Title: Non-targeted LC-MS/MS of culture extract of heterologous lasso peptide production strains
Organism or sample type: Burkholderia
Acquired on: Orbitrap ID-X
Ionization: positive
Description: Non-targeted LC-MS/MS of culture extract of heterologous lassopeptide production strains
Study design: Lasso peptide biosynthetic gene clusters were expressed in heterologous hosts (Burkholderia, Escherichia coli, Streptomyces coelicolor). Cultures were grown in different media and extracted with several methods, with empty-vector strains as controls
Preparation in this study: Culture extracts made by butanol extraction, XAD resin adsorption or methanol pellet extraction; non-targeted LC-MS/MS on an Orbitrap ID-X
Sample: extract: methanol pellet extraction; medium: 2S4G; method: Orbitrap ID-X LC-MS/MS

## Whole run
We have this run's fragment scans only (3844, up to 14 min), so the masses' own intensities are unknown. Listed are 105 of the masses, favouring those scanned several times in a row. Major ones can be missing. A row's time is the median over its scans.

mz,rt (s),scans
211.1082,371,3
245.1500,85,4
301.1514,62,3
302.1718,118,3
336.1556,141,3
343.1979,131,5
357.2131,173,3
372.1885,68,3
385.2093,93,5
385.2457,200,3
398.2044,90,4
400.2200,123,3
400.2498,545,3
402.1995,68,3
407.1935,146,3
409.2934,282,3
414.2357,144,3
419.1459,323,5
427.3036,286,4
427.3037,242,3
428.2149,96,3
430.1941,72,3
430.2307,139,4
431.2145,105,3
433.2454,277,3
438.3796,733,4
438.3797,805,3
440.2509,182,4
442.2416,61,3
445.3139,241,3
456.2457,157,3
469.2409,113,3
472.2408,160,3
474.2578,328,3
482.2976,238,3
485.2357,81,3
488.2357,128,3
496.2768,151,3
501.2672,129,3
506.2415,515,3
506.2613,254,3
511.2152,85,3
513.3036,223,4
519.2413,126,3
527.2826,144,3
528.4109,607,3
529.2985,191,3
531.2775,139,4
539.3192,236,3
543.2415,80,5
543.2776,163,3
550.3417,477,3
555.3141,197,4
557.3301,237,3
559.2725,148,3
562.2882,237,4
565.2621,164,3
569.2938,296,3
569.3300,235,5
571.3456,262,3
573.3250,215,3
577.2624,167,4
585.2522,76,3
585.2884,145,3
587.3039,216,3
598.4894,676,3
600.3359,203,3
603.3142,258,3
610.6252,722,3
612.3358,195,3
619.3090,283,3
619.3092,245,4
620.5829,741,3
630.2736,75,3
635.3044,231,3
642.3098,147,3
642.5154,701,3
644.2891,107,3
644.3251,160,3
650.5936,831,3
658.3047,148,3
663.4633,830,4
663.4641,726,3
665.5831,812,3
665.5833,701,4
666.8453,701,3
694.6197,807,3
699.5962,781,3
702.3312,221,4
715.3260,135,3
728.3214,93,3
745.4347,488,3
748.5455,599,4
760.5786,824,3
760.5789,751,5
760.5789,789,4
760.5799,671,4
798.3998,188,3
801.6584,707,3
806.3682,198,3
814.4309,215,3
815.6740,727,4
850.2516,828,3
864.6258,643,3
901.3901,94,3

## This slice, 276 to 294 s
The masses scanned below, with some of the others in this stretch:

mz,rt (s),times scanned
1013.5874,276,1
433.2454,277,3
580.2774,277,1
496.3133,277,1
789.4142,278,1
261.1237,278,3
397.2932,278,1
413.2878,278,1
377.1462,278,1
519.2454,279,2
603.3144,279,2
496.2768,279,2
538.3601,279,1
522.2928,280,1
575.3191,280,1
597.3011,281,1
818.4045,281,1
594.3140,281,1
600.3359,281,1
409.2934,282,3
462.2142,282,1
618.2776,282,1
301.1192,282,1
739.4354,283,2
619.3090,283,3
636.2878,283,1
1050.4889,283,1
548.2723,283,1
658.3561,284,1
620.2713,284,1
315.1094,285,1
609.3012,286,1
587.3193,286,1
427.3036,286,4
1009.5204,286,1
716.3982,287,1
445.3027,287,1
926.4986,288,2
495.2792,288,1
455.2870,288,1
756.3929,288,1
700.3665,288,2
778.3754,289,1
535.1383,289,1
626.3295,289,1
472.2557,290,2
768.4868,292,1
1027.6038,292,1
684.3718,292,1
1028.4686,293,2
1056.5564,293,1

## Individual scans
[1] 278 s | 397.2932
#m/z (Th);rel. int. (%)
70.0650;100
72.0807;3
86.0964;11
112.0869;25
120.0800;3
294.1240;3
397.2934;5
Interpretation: By mass alone: 112.0869 C5H10N3+, 86.0964 C5H12N+, 70.0650 C4H8N+. Often a marker: 70.0650 (proline immonium); isomers are possible. Ranked ion formulas (unconfirmed): C19H37N6O3+ 0.14.

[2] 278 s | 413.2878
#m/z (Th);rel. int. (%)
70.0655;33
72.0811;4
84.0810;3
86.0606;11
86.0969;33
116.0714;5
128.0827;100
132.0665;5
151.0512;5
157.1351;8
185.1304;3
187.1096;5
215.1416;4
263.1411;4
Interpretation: By mass alone: 86.0969 C5H12N+, 86.0606 C4H8NO+, 70.0655 C4H8N+. Often a marker: 86.0969 (leucine or isoleucine immonium), 70.0655 (proline immonium); isomers are possible.

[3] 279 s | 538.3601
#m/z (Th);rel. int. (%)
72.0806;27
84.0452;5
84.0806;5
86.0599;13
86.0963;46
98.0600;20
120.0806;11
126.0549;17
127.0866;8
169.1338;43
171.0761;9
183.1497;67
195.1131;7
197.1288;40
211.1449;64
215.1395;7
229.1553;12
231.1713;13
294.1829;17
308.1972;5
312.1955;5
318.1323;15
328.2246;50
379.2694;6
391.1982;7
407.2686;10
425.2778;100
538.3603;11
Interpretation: Ion C27H48N5O6+, likely [M+H]+ of C27H47N5O6; structure open. Class: Polypeptides.
Peaks:
  72.0806 C4H10N+
  84.0452 C4H6NO+
  84.0806 C5H10N+
  86.0599 C4H8NO+
  86.0963 C5H12N+
  98.0600 C5H8NO+
  120.0806 C8H10N+
  126.0549 C6H8NO2+
  127.0866 C6H11N2O+
  169.1338 C9H17N2O+
  171.0761 C7H11N2O3+
  183.1497 C10H19N2O+
  195.1131 C10H15N2O2+
  197.1288 C10H17N2O2+
  211.1449 C11H19N2O2+
  215.1395 C10H19N2O3+
  229.1553 C11H21N2O3+
  231.1713 C11H23N2O3+
  308.1972 C16H26N3O3+
  379.2694 C20H35N4O3+
  407.2686 C26H35N2O2+
  538.3603 precursor

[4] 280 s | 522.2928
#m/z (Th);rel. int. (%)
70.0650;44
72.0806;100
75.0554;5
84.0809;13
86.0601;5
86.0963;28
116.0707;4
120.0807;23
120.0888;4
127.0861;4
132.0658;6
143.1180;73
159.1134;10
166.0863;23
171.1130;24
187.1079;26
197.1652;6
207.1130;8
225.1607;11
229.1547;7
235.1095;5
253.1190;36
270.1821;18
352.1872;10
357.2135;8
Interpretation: Ion C25H40N5O7+, likely [M+H]+ of C25H39N5O7; structure open. Class: Carboxylic acids and derivatives.
Peaks:
  70.0650 C4H8N+
  72.0806 C4H10N+
  75.0554 C2H7N2O+
  84.0809 C5H10N+
  86.0601 C4H8NO+
  86.0963 C5H12N+
  120.0807 C8H10N+
  127.0861 C6H11N2O+
  132.0658 C5H10NO3+
  143.1180 C7H15N2O+
  159.1134 C7H15N2O2+
  166.0863 C9H12NO2+
  171.1130 C8H15N2O2+
  187.1079 C8H15N2O3+
  197.1652 C11H21N2O+
  207.1130 C11H15N2O2+
  225.1607 C12H21N2O2+
  229.1547 C11H21N2O3+
  253.1190 C12H17N2O4+
  270.1821 C13H24N3O3+
  352.1872 C17H26N3O5+
  357.2135 C16H29N4O5+
Candidates for C25H39N5O7 [M+H]+, with the chance of each:
  CC(C)CC(NC(=O)CN)C(=O)NC(C(=O)NC(CO)C(=O)NC(Cc1ccccc1)C(=O)O)C(C)C (in silico) (0.12)
  something else (0.88)

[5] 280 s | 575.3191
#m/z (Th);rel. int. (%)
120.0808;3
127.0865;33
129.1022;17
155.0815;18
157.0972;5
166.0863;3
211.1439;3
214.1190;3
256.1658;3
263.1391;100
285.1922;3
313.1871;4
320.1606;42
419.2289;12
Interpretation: Ion C28H43N6O7+, likely [M+H]+ of C28H42N6O7; structure open. Class: Polypeptides.
Peaks:
  127.0865 C6H11N2O+
  129.1022 C6H13N2O+
  155.0815 C7H11N2O2+
  157.0972 C7H13N2O2+
  263.1391 C14H19N2O3+
  313.1871 C14H25N4O4+
  320.1606 C16H22N3O4+
  419.2289 C21H31N4O5+
Candidates for C28H42N6O7 [M+H]+, with the chance of each:
  CC(C)C(NC(=O)CN)C(=O)NC(C(=O)NCC(=O)N1CCCC1C(=O)NC(Cc1ccccc1)C(=O)O)C(C)C (in silico) (0.13)
  CC(C)C(N)C(=O)NCC(=O)NC(C(=O)NCC(=O)N1CCCC1C(=O)NC(Cc1ccccc1)C(=O)O)C(C)C (in silico) (0.04)
  something else (0.83)

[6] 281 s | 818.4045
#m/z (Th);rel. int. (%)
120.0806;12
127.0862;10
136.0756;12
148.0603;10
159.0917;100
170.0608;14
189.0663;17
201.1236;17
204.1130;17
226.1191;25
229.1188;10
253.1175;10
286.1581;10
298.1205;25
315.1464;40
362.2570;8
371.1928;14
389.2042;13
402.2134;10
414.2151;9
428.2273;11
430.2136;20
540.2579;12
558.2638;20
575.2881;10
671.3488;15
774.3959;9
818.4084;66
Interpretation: By mass alone: 159.0917 C10H11N2+, 136.0756 C8H10NO+, 120.0806 C8H10N+. Often a marker: 159.0917 (tryptophan immonium); isomers are possible.

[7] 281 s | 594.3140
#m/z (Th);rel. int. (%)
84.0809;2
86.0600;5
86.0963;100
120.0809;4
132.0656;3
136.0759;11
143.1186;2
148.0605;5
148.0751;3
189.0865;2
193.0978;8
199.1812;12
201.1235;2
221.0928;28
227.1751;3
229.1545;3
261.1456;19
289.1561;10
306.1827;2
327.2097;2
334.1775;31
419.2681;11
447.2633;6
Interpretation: Best ion formula, uncertain: C28H44N5O9+.
Peaks:
  86.0600 C4H8NO+
  86.0963 C5H12N+
  120.0809 C8H10N+
  136.0759 C8H10NO+
  148.0605 C5H10NO4+
  193.0978 C10H13N2O2+
  199.1812 C11H23N2O+
  221.0928 C11H13N2O3+
  261.1456 C11H21N2O5+
Candidates for C28H43N5O9 [M+H]+, with the chance of each:
  CCC(C)C(N)C(=O)NC(C(=O)NCC(=O)NC(CCC(=O)O)C(=O)NC(Cc1ccc(O)cc1)C(=O)O)C(C)CC (0.07)
  CCC(C)C(NC(=O)CNC(=O)C(Cc1ccc(O)cc1)NC(=O)C(N)CC(C)C)C(=O)NC(CCC(=O)O)C(=O)O (in silico) (0.05)
  CCC(C)C(NC(=O)C(CC(C)C)NC(=O)CNC(=O)C(N)CCC(=O)O)C(=O)NC(Cc1ccc(O)cc1)C(=O)O (0.05)
  something else (0.83)

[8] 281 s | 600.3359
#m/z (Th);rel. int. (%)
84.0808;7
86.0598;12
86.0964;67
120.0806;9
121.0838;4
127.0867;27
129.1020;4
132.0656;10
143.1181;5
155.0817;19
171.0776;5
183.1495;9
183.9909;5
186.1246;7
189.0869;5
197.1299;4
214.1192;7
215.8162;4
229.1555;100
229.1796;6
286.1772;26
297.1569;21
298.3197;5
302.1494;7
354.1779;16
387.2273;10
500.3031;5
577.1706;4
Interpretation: By mass alone: 155.0817 C7H11N2O2+, 132.0656 C5H10NO3+, 127.0867 C6H11N2O+, 120.0806 C8H10N+, 86.0964 C5H12N+, 86.0598 C4H8NO+, 84.0808 C5H10N+. Often a marker: 86.0964 (leucine or isoleucine immonium); isomers are possible.

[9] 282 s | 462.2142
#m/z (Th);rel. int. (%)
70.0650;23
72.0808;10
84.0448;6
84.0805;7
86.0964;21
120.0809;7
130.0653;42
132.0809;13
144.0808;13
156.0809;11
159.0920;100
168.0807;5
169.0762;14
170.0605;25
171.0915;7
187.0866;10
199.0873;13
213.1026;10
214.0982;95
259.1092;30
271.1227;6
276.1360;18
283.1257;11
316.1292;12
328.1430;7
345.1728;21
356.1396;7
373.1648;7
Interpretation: Ion C25H28N5O4+, likely [M+H]+ of C25H27N5O4; structure open. Class: Polypeptides.
Peaks:
  70.0650 C4H8N+
  72.0808 C4H10N+
  84.0448 C4H6NO+
  84.0805 C5H10N+
  86.0964 C5H12N+
  120.0809 C8H10N+
  130.0653 C9H8N+
  132.0809 C9H10N+
  144.0808 C10H10N+
  156.0809 C11H10N+
  159.0920 C10H11N2+
  168.0807 C12H10N+
  169.0762 C11H9N2+
  170.0605 C11H8NO+
  171.0915 C11H11N2+
  187.0866 C11H11N2O+
  199.0873 C12H11N2O+
  213.1026 C13H13N2O+
  214.0982 C12H12N3O+
  271.1227 C19H15N2+
  316.1292 C16H18N3O4+
  345.1728 C23H23NO2+•
  356.1396 C22H18N3O2+
  373.1648 C22H21N4O2+
Candidates for C25H27N5O4 [M+H]+, with the chance of each:
  CC(NC(=O)C(Cc1c[nH]c2ccccc12)NC(=O)C(N)Cc1c[nH]c2ccccc12)C(=O)O (0.50)
  something else (0.50)

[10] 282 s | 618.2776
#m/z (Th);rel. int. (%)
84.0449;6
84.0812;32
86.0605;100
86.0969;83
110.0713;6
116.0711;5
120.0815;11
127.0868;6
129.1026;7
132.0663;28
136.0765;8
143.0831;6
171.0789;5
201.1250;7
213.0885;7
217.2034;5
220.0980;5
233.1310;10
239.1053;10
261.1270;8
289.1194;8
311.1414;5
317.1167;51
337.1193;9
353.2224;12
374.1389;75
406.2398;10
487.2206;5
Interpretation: By mass alone: 129.1026 C6H13N2O+, 127.0868 C6H11N2O+, 120.0815 C8H10N+, 110.0713 C5H8N3+, 86.0969 C5H12N+, 86.0605 C4H8NO+, 84.0812 C5H10N+, 84.0449 C4H6NO+. Often a marker: 86.0969 (leucine or isoleucine immonium), 84.0812 (lysine or pipecolate immonium); isomers are possible.

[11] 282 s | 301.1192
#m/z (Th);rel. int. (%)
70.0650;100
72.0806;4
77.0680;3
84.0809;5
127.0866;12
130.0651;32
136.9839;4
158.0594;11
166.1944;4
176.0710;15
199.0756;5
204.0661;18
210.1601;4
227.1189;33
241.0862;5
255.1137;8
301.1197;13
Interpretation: Ion C16H17N2O4+, likely [M+H]+ of C16H16N2O4; structure open.
Peaks:
  70.0650 C4H8N+
  72.0806 C4H10N+
  84.0809 C5H10N+
  127.0866 C6H11N2O+
  130.0651 C9H8N+
  158.0594 C10H8NO+
  176.0710 C10H10NO2+
  199.0756 C13H11O2+
  204.0661 C11H10NO3+
  227.1189 C14H15N2O+
  241.0862 C15H13O3+
  255.1137 C15H15N2O2+
  301.1197 precursor

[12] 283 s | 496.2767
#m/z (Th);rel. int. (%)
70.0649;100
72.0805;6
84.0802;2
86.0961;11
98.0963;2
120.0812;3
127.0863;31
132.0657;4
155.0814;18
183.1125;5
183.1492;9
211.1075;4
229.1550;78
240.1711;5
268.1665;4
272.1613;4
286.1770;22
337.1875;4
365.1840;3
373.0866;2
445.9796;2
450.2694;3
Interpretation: Ion C23H38N5O7+, likely [M+H]+ of C23H37N5O7; structure open. Class: Polypeptides.
Peaks:
  70.0649 C4H8N+
  72.0805 C4H10N+
  86.0961 C5H12N+
  127.0863 C6H11N2O+
  132.0657 C5H10NO3+
  155.0814 C7H11N2O2+
  183.1125 C9H15N2O2+
  183.1492 C10H19N2O+
  229.1550 C11H21N2O3+
  240.1711 C12H22N3O2+
  272.1613 C12H22N3O4+
  286.1770 C13H24N3O4+
  337.1875 C16H25N4O4+

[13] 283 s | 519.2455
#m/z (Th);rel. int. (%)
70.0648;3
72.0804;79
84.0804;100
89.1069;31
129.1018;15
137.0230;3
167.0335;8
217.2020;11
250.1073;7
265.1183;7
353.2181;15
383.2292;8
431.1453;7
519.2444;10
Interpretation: By mass alone: 89.1069 C4H13N2+, 84.0804 C5H10N+, 72.0804 C4H10N+. Often a marker: 84.0804 (lysine or pipecolate immonium); isomers are possible. Ranked ion formulas (unconfirmed): C25H35N4O8+ 0.16.

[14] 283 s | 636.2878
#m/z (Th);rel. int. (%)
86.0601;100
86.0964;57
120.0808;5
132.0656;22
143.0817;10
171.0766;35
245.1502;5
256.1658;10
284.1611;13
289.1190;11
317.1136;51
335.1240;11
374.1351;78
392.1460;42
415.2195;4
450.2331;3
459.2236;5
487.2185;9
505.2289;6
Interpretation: By mass alone: 171.0766 C7H11N2O3+, 143.0817 C6H11N2O2+, 132.0656 C5H10NO3+, 120.0808 C8H10N+, 86.0964 C5H12N+, 86.0601 C4H8NO+. Often a marker: 86.0964 (leucine or isoleucine immonium); isomers are possible. Ranked ion formulas (unconfirmed): C29H42N5O11+ 0.08.

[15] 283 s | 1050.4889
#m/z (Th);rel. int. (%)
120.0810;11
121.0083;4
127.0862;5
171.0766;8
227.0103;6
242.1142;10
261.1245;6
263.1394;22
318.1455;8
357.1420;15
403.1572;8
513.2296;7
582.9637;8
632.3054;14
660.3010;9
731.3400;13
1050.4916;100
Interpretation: By mass alone: 171.0766 C7H11N2O3+, 120.0810 C8H10N+. Often a marker: 120.0810 (phenylalanine immonium); isomers are possible.

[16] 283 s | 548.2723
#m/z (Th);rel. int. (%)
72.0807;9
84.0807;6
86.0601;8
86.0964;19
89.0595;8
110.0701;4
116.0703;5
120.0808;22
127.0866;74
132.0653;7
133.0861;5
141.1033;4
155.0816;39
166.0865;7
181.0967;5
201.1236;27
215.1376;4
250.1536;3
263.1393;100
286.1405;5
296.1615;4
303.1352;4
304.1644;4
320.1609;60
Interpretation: Ion C26H38N5O8+, likely [M+H]+ of C26H37N5O8; structure open. Class: Polypeptides.
Peaks:
  72.0807 C4H10N+
  84.0807 C5H10N+
  86.0601 C4H8NO+
  86.0964 C5H12N+
  89.0595 C4H9O2+
  116.0703 C5H10NO2+
  120.0808 C8H10N+
  127.0866 C6H11N2O+
  132.0653 C5H10NO3+
  133.0861 C6H13O3+
  155.0816 C7H11N2O2+
  166.0865 C9H12NO2+
  181.0967 C9H13N2O2+
  201.1236 C9H17N2O3+
  263.1393 C14H19N2O3+
  286.1405 C12H20N3O5+
  296.1615 C14H22N3O4+
  303.1352 C16H19N2O4+
  304.1644 C16H22N3O3+
  320.1609 C16H22N3O4+

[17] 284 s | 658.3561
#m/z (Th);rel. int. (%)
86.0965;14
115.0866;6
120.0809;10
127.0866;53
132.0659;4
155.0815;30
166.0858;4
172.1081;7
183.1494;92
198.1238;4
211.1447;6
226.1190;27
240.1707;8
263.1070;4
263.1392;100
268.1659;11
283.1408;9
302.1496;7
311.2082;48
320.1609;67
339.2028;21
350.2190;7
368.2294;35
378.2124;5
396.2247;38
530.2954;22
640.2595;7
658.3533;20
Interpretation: Ion C32H48N7O8+, likely [M+H]+ of C32H47N7O8; structure open. Class: Polypeptides.
Peaks:
  86.0965 C5H12N+
  115.0866 C5H11N2O+
  120.0809 C8H10N+
  127.0866 C6H11N2O+
  132.0659 C5H10NO3+
  155.0815 C7H11N2O2+
  166.0858 C9H12NO2+
  172.1081 C7H14N3O2+
  183.1494 C10H19N2O+
  198.1238 C9H16N3O2+
  211.1447 C11H19N2O2+
  226.1190 C10H16N3O3+
  240.1707 C12H22N3O2+
  263.1070 C18H15O2+
  263.1392 C14H19N2O3+
  268.1659 C13H22N3O3+
  283.1408 C12H19N4O4+
  302.1496 C16H20N3O3+
  311.2082 C15H27N4O3+
  350.2190 C17H28N5O3+
  396.2247 C18H30N5O5+
  658.3533 precursor

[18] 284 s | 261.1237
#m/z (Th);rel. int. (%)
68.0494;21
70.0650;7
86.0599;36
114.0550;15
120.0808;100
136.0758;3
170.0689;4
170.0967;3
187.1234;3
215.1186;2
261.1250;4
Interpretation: The ion is C14H17N2O3+. Class: Carboxylic acids and derivatives.
Peaks:
  68.0494 C4H6N+
  70.0650 C4H8N+
  86.0599 C4H8NO+
  114.0550 C5H8NO2+
  120.0808 C8H10N+
  261.1250 precursor

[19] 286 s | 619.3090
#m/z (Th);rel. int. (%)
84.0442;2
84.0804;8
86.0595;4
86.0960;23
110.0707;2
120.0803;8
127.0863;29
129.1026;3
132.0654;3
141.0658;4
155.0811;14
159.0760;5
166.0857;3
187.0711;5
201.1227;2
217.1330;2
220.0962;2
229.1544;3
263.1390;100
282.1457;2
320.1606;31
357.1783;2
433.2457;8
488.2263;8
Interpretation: Best ion formula, uncertain: C29H43N6O9+.
Peaks:
  84.0804 C5H10N+
  86.0595 C4H8NO+
  86.0960 C5H12N+
  120.0803 C8H10N+
  127.0863 C6H11N2O+
  155.0811 C7H11N2O2+
  159.0760 C6H11N2O3+
  187.0711 C7H11N2O4+
  263.1390 C14H19N2O3+
  320.1606 C16H22N3O4+
  433.2457 C22H33N4O5+

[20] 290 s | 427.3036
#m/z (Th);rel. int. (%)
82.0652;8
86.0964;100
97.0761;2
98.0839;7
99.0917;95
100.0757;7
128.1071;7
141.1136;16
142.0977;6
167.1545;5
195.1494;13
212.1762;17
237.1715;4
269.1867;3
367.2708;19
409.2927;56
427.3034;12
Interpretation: [M+H]+, C20H38N6O4, CC(=O)NC(CC(C)C)C(=O)NC(CC(C)C)C(=O)NC(C=O)CCCN=C(N)N, leupeptin [level 2] No standard was run, so an isomer is possible. Compound class: Organic acids and derivatives / Carboxylic acids and derivatives.
Peaks:
  82.0652 C5H8N+
  86.0964 C5H12N+
  99.0917 C5H11N2+
  100.0757 C5H10NO+
  128.1071 C7H14NO+
  141.1136 C6H13N4+
  142.0977 C6H12N3O+
  167.1545 C10H19N2+
  195.1494 C11H19N2O+
  212.1762 C11H22N3O+
  237.1715 C12H21N4O+
  269.1867 C14H25N2O3+
  367.2708 C19H35N4O3+
  409.2927 C20H37N6O3+
  427.3034 precursor

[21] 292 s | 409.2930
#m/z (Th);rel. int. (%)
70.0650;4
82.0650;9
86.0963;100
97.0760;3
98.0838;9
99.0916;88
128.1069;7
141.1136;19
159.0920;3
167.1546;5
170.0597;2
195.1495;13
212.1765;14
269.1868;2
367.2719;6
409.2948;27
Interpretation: Comes out with scan 20, and together they fit one molecule, C20H38N6O4, as [M+H]+ there and [M+H-H2O]+ here. So this ion is probably C20H37N6O3+.
Peaks:
  82.0650 C5H8N+
  86.0963 C5H12N+
  99.0916 C5H11N2+
  128.1069 C7H14NO+
  141.1136 C6H13N4+
  167.1546 C10H19N2+
  195.1495 C11H19N2O+
  212.1765 C11H22N3O+
  269.1868 C14H25N2O3+
  367.2719 C19H35N4O3+
  409.2948 precursor

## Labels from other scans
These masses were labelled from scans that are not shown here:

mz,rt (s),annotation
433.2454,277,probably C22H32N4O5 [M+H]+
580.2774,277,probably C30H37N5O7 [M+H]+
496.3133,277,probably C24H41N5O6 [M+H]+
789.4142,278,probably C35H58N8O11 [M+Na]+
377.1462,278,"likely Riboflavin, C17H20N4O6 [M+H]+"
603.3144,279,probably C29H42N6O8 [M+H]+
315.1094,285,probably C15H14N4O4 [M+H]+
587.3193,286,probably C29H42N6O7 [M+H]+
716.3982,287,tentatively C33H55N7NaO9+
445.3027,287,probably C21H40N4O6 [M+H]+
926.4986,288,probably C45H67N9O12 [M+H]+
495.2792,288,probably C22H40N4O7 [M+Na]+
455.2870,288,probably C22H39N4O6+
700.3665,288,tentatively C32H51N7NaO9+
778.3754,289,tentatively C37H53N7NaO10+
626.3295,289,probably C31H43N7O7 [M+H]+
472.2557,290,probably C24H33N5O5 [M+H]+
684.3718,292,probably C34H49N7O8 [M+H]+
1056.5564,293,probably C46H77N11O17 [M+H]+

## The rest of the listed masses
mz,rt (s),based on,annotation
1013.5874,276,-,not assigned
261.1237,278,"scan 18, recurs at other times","C14H17N2O3+ (perhaps background, or a peak's tail)"
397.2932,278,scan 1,not assigned
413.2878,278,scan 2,not assigned
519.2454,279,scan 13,not assigned
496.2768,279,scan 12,probably C23H37N5O7 [M+H]+
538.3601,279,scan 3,probably C27H47N5O6 [M+H]+
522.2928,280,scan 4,probably C25H39N5O7 [M+H]+
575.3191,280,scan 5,probably C28H42N6O7 [M+H]+
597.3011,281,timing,probably [M+Na]+ of the molecule that gives 575.3191 (C28H42N6O7)
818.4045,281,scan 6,not assigned
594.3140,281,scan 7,tentatively C28H44N5O9+
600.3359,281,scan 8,not assigned
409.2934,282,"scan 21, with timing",probably [M+H-H2O]+ of the molecule that gives 427.3036 (putatively leupeptin or an isomer)
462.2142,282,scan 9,probably C25H27N5O4 [M+H]+
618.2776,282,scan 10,not assigned
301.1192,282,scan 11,probably C16H16N2O4 [M+H]+
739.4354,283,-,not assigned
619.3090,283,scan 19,tentatively C29H43N6O9+
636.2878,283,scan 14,not assigned
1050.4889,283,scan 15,not assigned
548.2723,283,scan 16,probably C26H37N5O8 [M+H]+
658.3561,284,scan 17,probably C32H47N7O8 [M+H]+
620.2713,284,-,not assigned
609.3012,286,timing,probably [M+Na]+ of the molecule that gives 587.3193 (C29H42N6O7)
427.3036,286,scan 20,"putatively leupeptin or an isomer, C20H38N6O4 [M+H]+"
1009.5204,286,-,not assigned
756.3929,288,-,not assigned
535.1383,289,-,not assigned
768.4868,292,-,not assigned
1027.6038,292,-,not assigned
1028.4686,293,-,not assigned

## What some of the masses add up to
- At 280 s, 2 masses probably come from one molecule, C28H42N6O7: 575.3191 [M+H]+ and 597.3011 [M+Na]+.
- At 286 s, 2 masses probably come from one molecule, C29H42N6O7: 587.3193 [M+H]+ and 609.3012 [M+Na]+.
- At 286 s, 2 masses probably come from one molecule, putatively leupeptin or an isomer (C20H38N6O4): 427.3036 [M+H]+ and 409.2934 [M+H-H2O]+.